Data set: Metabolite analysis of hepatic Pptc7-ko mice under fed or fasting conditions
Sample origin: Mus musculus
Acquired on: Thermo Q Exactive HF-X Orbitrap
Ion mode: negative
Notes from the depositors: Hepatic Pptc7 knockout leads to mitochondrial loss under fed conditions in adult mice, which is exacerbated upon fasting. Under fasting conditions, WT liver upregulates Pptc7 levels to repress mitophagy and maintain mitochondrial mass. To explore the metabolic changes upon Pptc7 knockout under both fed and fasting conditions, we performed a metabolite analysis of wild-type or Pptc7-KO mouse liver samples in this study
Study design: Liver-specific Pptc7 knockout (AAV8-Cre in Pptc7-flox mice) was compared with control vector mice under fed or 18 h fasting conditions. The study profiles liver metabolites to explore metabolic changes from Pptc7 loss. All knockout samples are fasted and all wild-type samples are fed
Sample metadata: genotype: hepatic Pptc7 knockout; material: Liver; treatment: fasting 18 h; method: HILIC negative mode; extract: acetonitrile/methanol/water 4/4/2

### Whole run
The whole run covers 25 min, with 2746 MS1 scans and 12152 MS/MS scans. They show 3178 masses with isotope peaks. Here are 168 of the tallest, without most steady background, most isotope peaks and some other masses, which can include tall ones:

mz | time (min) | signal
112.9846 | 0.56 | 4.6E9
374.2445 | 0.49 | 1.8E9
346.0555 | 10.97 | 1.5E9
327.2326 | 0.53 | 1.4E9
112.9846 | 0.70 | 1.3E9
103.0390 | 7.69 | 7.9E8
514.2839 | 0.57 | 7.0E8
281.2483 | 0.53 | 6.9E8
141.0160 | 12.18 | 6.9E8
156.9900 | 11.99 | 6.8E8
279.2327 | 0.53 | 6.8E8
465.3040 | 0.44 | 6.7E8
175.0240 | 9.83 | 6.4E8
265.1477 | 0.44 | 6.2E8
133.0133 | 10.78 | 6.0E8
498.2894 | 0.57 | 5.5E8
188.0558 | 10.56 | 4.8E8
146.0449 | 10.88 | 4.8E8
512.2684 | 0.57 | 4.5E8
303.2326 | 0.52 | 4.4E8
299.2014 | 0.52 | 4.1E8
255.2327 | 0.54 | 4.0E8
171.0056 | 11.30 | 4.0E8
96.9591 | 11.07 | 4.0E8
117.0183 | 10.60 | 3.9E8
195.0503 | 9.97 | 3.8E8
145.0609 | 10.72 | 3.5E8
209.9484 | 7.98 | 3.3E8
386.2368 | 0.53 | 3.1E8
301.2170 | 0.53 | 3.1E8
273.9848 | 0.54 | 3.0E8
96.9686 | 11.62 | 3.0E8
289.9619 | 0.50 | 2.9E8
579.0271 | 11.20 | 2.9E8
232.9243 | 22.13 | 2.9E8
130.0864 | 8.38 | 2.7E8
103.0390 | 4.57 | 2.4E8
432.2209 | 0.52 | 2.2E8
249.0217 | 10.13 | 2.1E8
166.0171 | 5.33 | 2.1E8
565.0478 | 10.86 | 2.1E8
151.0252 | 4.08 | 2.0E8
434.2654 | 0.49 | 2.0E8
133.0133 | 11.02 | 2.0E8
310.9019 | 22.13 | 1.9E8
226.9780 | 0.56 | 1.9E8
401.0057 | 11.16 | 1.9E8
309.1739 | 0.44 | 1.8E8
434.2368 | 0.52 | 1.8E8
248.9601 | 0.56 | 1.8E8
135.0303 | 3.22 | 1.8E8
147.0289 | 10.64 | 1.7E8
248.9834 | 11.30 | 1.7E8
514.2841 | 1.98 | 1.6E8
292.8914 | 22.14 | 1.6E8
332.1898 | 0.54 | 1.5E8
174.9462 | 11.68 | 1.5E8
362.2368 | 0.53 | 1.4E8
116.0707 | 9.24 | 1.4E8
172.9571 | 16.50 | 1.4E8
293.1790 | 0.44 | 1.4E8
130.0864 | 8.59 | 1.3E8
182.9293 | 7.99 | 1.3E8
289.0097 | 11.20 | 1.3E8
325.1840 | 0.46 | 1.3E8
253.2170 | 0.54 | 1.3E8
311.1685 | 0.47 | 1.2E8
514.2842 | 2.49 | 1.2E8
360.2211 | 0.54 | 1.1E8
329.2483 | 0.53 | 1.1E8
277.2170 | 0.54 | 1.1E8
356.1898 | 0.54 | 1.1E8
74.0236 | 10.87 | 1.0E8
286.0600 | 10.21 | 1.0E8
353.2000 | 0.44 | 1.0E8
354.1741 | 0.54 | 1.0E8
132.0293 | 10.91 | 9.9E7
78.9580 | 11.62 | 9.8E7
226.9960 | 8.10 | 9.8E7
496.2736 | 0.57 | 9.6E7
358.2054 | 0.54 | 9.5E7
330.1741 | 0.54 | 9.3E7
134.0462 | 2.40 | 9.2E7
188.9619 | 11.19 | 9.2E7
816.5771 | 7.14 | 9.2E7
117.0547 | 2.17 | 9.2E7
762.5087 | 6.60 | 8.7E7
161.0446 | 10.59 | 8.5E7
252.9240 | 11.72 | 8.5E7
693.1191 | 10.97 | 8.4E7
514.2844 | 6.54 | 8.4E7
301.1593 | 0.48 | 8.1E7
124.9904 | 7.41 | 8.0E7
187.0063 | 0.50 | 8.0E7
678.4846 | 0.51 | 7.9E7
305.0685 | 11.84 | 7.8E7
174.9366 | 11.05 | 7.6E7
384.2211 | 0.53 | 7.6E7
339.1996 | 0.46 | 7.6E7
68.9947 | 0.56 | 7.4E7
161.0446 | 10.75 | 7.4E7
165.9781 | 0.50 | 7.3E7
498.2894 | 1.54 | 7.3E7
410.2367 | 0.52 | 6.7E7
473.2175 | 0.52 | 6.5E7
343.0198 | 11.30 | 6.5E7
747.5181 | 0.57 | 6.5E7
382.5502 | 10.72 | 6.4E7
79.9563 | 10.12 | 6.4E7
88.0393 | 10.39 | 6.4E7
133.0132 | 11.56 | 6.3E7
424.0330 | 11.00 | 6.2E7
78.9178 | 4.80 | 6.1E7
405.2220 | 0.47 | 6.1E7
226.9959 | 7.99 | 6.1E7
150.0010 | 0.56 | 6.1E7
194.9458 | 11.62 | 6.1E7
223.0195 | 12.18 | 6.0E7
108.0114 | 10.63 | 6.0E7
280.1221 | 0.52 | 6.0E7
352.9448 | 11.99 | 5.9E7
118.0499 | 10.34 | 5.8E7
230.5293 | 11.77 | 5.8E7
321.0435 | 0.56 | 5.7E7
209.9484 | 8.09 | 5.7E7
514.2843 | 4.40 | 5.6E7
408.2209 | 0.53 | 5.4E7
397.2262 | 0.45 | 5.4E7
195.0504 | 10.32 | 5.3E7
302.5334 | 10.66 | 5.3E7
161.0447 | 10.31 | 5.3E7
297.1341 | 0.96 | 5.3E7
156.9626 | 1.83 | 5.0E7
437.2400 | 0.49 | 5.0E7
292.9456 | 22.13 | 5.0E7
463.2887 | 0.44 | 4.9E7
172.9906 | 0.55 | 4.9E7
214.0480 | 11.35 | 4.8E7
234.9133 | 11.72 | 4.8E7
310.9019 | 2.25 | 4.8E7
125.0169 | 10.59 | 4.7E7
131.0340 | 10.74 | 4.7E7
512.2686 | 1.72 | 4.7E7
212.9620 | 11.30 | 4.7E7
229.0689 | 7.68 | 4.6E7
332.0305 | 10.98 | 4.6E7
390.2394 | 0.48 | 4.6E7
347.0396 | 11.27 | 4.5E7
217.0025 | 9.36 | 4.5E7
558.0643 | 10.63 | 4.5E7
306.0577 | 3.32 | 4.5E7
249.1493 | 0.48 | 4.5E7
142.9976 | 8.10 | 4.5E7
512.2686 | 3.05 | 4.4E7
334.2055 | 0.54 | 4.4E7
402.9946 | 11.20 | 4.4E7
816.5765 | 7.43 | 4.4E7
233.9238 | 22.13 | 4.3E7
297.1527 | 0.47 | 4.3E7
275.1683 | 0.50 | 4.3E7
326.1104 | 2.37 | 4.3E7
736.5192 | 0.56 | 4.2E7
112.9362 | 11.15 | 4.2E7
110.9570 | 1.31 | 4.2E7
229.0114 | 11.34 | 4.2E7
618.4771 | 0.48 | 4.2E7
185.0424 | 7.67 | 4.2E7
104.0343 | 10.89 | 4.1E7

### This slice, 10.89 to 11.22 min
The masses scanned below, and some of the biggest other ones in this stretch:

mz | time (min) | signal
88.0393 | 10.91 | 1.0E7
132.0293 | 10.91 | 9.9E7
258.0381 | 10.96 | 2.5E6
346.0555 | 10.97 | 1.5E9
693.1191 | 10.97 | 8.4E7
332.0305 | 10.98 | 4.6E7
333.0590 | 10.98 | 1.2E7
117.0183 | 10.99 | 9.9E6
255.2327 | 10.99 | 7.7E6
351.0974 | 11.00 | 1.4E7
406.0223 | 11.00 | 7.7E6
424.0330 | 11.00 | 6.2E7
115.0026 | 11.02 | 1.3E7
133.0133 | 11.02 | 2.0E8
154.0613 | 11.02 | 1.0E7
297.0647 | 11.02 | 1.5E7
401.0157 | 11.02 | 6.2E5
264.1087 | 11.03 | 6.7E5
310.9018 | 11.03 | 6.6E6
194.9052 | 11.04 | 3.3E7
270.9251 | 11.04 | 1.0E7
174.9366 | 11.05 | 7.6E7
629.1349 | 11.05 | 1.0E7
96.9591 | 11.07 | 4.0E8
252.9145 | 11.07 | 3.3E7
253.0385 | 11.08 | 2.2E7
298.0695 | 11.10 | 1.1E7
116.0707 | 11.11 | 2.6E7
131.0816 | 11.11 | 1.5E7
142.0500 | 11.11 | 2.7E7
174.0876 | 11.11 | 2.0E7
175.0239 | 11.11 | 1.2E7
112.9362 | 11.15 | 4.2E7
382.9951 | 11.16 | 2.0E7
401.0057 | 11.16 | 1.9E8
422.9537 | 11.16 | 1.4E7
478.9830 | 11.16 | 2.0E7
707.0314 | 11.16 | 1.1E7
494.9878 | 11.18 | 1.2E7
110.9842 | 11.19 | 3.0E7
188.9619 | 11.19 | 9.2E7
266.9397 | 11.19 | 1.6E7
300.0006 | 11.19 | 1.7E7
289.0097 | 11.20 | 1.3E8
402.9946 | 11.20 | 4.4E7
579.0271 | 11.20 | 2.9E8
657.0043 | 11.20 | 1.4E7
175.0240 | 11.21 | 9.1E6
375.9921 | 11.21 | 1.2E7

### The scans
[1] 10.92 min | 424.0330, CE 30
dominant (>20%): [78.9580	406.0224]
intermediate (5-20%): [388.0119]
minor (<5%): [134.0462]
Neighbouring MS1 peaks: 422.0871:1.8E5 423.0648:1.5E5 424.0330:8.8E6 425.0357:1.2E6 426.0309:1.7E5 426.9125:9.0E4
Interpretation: C11H15N5O9PS-; most likely C11H16N5O9PS as [M-H]-. No structure assigned.
Chance of each structure for C11H16N5O9PS [M-H]-:
  Nc1ncnc2c1ncn2C1OC(COP(=O)(O)CS(=O)(=O)O)C(O)C1O: 21%
  Nc1ncnc2c1ncn2C1OC(COS(=O)(=O)CP(=O)(O)O)C(O)C1O (in silico): 3%
  other: 76%

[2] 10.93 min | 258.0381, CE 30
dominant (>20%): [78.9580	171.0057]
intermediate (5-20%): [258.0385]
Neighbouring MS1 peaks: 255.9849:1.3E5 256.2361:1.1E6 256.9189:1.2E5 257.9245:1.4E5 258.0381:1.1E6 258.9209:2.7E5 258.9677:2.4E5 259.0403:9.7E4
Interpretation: Tentatively glycero-3-phosphoserine, NC(COP(=O)(O)OCC(O)CO)C(=O)O (C6H14NO8P, [M-H]-).
Chance of each structure for C6H14NO8P [M-H]-:
  glycero-3-phosphoserine, NC(COP(=O)(O)OCC(O)CO)C(=O)O: 63%
  NC(COP(=O)(O)OC(CO)CO)C(=O)O: 5%
  other: 32%

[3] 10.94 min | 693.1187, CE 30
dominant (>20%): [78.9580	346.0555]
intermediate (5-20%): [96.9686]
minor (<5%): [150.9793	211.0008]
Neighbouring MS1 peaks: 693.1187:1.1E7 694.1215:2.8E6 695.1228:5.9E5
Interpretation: Ion formula C20H27N10O14P2-; adduct and structure open.

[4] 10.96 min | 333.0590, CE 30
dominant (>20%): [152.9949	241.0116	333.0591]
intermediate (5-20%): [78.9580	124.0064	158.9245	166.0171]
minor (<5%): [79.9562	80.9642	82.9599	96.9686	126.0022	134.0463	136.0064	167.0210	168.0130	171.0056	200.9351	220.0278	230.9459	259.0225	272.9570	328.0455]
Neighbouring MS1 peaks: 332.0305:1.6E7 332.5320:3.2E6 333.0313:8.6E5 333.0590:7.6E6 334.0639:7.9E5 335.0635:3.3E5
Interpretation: C9H18O11P-; most likely C9H19O11P as [M-H]-. No structure assigned.
Chance of each structure for C9H19O11P [M-H]-:
  Glycerylphosphoinositol, O=P(O)(OCC(O)CO)OC1C(O)C(O)C(O)C(O)C1O: 49%
  O=P(O)(OCC(O)CO)OC1OC(CO)C(O)C(O)C1O: 7%
  O=P(O)(OC(CO)CO)OC1C(O)C(O)C(O)C(O)C1O (in silico): 3%
  other: 41%

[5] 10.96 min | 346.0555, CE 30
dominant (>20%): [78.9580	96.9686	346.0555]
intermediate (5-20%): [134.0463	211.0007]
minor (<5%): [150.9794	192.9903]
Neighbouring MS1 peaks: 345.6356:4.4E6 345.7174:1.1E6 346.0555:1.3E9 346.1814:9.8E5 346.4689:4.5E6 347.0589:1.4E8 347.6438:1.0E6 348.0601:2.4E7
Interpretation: Neutral formula C10H14N5O7P ([M-H]-); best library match adenosine 5'-monophosphate, SMILES Nc1ncnc2c1ncn2C1OC(COP(=O)(O)O)C(O)C1O. Alternative with the same formula: 3'-AMP (Nc1ncnc2c1ncn2C1OC(CO)C(OP(=O)(O)O)C1O).

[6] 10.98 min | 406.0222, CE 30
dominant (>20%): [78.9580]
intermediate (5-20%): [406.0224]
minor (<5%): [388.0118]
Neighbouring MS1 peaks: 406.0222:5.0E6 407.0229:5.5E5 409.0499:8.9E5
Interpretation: Elutes with scan 1, and the two masses fit one molecule, C11H16N5O9PS, as [M-H]- there and [M-H-H2O]- here. The ion is then C11H13N5O8PS-.

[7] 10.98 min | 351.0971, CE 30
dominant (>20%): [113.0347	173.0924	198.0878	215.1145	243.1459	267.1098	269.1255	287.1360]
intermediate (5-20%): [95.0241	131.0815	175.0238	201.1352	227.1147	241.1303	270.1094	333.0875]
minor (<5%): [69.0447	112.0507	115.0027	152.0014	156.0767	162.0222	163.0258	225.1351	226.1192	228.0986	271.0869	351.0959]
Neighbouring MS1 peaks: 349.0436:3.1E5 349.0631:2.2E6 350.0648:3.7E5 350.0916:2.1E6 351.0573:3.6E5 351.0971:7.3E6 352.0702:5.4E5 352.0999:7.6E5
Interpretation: Unknown.

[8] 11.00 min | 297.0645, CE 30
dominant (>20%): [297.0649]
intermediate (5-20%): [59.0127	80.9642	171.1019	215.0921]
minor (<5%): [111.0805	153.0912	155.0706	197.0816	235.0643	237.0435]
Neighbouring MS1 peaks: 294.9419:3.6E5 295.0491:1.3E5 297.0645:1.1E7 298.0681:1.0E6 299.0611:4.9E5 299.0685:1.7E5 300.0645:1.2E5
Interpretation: Ion formula C10H17O8S-; adduct and structure open.

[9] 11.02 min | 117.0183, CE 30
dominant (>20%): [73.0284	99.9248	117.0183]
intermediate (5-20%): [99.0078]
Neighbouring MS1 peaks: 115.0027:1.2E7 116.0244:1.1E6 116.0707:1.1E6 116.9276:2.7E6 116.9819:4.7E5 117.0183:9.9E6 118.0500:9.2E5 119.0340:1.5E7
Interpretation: Ion formula C4H5O4-; adduct and structure open.

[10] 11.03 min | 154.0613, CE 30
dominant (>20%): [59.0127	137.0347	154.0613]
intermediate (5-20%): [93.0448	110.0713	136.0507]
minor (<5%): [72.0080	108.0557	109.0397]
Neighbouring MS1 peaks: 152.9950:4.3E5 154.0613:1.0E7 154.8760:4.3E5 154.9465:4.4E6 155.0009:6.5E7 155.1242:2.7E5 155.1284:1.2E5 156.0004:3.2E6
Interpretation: Precursor loses NH3 to 137.0347. [M-H]- of C6H9N3O2; probably histidine, NC(Cc1c[nH]cn1)C(=O)O or a near isomer.
Chance of each structure for C6H9N3O2 [M-H]-:
  histidine, NC(Cc1c[nH]cn1)C(=O)O: 46%
  other: 54%

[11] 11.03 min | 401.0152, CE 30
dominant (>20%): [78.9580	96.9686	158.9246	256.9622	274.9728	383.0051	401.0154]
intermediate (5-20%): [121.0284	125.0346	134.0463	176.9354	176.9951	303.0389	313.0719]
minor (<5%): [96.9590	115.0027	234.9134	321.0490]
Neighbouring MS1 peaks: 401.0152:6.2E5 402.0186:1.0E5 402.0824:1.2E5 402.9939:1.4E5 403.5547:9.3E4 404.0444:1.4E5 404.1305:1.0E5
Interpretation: Neutral formula C10H16N2O11P2 ([M-H]-); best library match TDP, SMILES O=c1[nH]c(=O)c(C)cn1C1CC(O)C(COP(=O)(O)OP(=O)(O)O)O1.

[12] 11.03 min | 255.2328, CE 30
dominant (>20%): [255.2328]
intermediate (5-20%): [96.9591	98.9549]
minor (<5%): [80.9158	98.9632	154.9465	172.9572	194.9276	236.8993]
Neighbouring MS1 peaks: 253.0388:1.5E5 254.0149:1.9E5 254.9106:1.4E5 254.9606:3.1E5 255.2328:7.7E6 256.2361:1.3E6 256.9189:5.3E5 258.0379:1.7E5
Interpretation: Best ion formula, uncertain: C16H31O2-.

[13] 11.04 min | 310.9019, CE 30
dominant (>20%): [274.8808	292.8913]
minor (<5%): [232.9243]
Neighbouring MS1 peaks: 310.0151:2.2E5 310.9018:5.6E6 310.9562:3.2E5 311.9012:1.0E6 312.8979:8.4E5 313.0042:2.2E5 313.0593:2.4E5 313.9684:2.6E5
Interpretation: Best ion formula, uncertain: C5H5Cl2O9S-. This ion alone may not settle the call.

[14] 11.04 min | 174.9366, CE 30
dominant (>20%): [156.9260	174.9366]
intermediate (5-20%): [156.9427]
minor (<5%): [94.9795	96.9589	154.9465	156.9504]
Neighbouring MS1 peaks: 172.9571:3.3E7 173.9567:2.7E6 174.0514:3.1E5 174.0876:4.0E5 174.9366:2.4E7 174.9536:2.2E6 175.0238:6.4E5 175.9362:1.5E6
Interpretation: Reads as inorganic or metal-containing ion.

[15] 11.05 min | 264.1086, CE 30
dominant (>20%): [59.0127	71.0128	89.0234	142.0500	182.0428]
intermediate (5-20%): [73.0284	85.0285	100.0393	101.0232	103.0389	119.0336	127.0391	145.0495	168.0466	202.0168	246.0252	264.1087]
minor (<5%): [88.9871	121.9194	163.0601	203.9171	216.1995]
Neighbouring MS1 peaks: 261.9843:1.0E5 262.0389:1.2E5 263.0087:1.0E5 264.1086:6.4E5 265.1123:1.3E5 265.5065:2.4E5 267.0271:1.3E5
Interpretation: C10H18NO7-; most likely C10H19NO7 as [M-H]-. No structure assigned.
Chance of each structure for C10H19NO7 [M-H]-:
  CC(OC1OC(C)C(O)C(O)C1O)C(N)C(=O)O: 27%
  other: 73%

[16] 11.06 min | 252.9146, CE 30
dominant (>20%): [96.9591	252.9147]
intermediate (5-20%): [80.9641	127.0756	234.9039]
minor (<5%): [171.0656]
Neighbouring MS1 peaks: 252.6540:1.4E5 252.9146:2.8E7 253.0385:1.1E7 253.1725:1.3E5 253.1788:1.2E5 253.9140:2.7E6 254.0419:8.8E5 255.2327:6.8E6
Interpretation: Reads as inorganic or metal-containing ion.

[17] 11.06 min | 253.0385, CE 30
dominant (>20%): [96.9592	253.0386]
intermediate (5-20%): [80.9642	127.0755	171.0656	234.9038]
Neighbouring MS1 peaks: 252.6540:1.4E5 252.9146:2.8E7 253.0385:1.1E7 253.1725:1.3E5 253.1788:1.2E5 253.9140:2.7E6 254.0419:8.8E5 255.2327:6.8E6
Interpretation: C8H13O7S-; most likely C8H14O7S as [M-H]-. No structure assigned.

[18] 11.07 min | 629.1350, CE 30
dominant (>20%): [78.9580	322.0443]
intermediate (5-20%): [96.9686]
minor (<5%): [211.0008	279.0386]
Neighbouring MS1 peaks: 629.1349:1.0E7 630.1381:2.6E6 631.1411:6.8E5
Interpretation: Ranked ion formulas (unconfirmed): C20H30N4O17P-, score 0.63. If right, neutral C20H31N4O17P, [M-H]-.

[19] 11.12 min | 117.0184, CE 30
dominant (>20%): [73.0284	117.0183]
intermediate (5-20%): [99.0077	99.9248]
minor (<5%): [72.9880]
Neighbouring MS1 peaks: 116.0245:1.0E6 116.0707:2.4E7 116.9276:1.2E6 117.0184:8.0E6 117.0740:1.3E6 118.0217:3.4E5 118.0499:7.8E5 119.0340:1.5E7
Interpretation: Precursor loses CO2 to 73.0284. [M-H]- of C4H6O4, probably Succinic acid, O=C(O)CCC(=O)O.
Chance of each structure for C4H6O4 [M-H]-:
  Succinic acid, O=C(O)CCC(=O)O: 72%
  other: 28%

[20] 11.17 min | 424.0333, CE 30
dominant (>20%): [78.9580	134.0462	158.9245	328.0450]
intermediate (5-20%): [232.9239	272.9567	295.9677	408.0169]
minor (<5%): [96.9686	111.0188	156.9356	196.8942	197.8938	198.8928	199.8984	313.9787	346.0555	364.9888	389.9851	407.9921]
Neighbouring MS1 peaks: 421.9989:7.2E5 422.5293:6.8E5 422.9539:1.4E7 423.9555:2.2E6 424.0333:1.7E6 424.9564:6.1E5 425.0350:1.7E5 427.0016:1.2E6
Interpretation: Best ion formula, uncertain: C11H15N5O9PS-. A better scan would help confirm this. The spectrum may be mixed.
Chance of each structure for C11H16N5O9PS [M-H]-:
  Nc1ncnc2c1ncn2C1OC(COP(=O)(O)CS(=O)(=O)O)C(O)C1O: 13%
  other: 87%

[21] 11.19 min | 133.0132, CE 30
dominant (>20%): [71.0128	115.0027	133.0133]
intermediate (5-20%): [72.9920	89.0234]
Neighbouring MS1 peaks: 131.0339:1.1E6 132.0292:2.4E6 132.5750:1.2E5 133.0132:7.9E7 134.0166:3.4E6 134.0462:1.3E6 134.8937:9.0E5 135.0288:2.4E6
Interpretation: Precursor loses H2O to 115.0027. [M-H]- of C4H6O5; probably Malic acid, O=C(O)CC(O)C(=O)O or a near isomer.
Chance of each structure for C4H6O5 [M-H]-:
  Malic acid, O=C(O)CC(O)C(=O)O: 36%
  2,3-dihydroxy-4-oxobutanoic acid, O=CC(O)C(O)C(=O)O: 9%
  2,4,4-trihydroxybut-3-enoic acid, O=C(O)C(O)C=C(O)O: 8%
  3,4,4-trihydroxybut-2-enoic acid, O=C(O)C=C(O)C(O)O: 4%
  other: 43%

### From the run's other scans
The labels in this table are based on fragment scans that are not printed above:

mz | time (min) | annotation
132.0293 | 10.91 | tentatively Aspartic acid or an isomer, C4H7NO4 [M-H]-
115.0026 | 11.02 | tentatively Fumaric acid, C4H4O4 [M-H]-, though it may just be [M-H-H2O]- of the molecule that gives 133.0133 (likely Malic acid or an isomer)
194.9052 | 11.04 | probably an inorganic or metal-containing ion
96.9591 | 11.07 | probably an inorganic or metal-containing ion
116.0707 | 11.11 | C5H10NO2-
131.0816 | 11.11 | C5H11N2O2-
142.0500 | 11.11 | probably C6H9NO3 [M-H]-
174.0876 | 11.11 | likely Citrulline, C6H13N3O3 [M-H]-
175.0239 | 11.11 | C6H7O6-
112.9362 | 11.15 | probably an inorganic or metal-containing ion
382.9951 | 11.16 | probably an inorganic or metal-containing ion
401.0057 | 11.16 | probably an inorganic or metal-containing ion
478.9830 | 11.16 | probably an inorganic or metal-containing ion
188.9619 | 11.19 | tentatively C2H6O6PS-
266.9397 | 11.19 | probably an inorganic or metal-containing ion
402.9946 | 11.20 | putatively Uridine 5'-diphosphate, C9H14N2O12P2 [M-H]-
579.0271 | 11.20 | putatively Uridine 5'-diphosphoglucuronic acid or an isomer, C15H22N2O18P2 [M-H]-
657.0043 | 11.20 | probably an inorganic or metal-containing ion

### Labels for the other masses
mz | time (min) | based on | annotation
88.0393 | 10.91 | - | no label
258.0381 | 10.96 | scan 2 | tentatively glycero-3-phosphoserine, C6H14NO8P [M-H]-
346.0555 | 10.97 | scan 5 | putatively adenosine 5'-monophosphate or an isomer, C10H14N5O7P [M-H]-
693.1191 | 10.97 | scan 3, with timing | probably [2M-H]- of the molecule that gives 346.0555 (putatively adenosine 5'-monophosphate or an isomer)
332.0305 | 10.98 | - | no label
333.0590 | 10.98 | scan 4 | probably C9H19O11P [M-H]-
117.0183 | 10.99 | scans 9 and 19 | likely Succinic acid, C4H6O4 [M-H]-
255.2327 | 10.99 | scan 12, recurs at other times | tentatively C16H31O2- (perhaps background, or a peak's tail)
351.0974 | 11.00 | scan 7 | no label
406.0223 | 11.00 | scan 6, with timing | probably [M-H-H2O]- of the molecule that gives 424.0330 (C11H16N5O9PS)
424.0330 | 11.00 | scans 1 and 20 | probably C11H16N5O9PS [M-H]-
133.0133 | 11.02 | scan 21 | likely Malic acid or an isomer, C4H6O5 [M-H]-
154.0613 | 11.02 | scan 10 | likely histidine or an isomer, C6H9N3O2 [M-H]-
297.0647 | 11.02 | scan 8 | C10H17O8S-
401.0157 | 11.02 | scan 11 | putatively TDP, C10H16N2O11P2 [M-H]-
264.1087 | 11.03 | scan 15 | probably C10H19NO7 [M-H]-
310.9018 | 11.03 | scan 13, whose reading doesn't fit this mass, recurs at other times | no label (perhaps background, or a peak's tail)
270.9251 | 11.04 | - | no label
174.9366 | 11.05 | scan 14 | probably an inorganic or metal-containing ion
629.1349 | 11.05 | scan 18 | no label
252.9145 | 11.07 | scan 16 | probably an inorganic or metal-containing ion
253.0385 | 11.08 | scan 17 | probably C8H14O7S [M-H]-
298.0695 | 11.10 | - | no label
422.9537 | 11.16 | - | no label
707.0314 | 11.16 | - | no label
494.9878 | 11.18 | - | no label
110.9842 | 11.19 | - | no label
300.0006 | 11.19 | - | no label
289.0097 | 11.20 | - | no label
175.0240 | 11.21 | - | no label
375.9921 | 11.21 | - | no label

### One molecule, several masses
- At 10.97 min, 2 masses probably come from one molecule, putatively adenosine 5'-monophosphate or an isomer (C10H14N5O7P): 346.0555 [M-H]- and 693.1191 [2M-H]-.
- At 11.00 min, 2 masses probably come from one molecule, C11H16N5O9PS: 424.0330 [M-H]- and 406.0223 [M-H-H2O]-.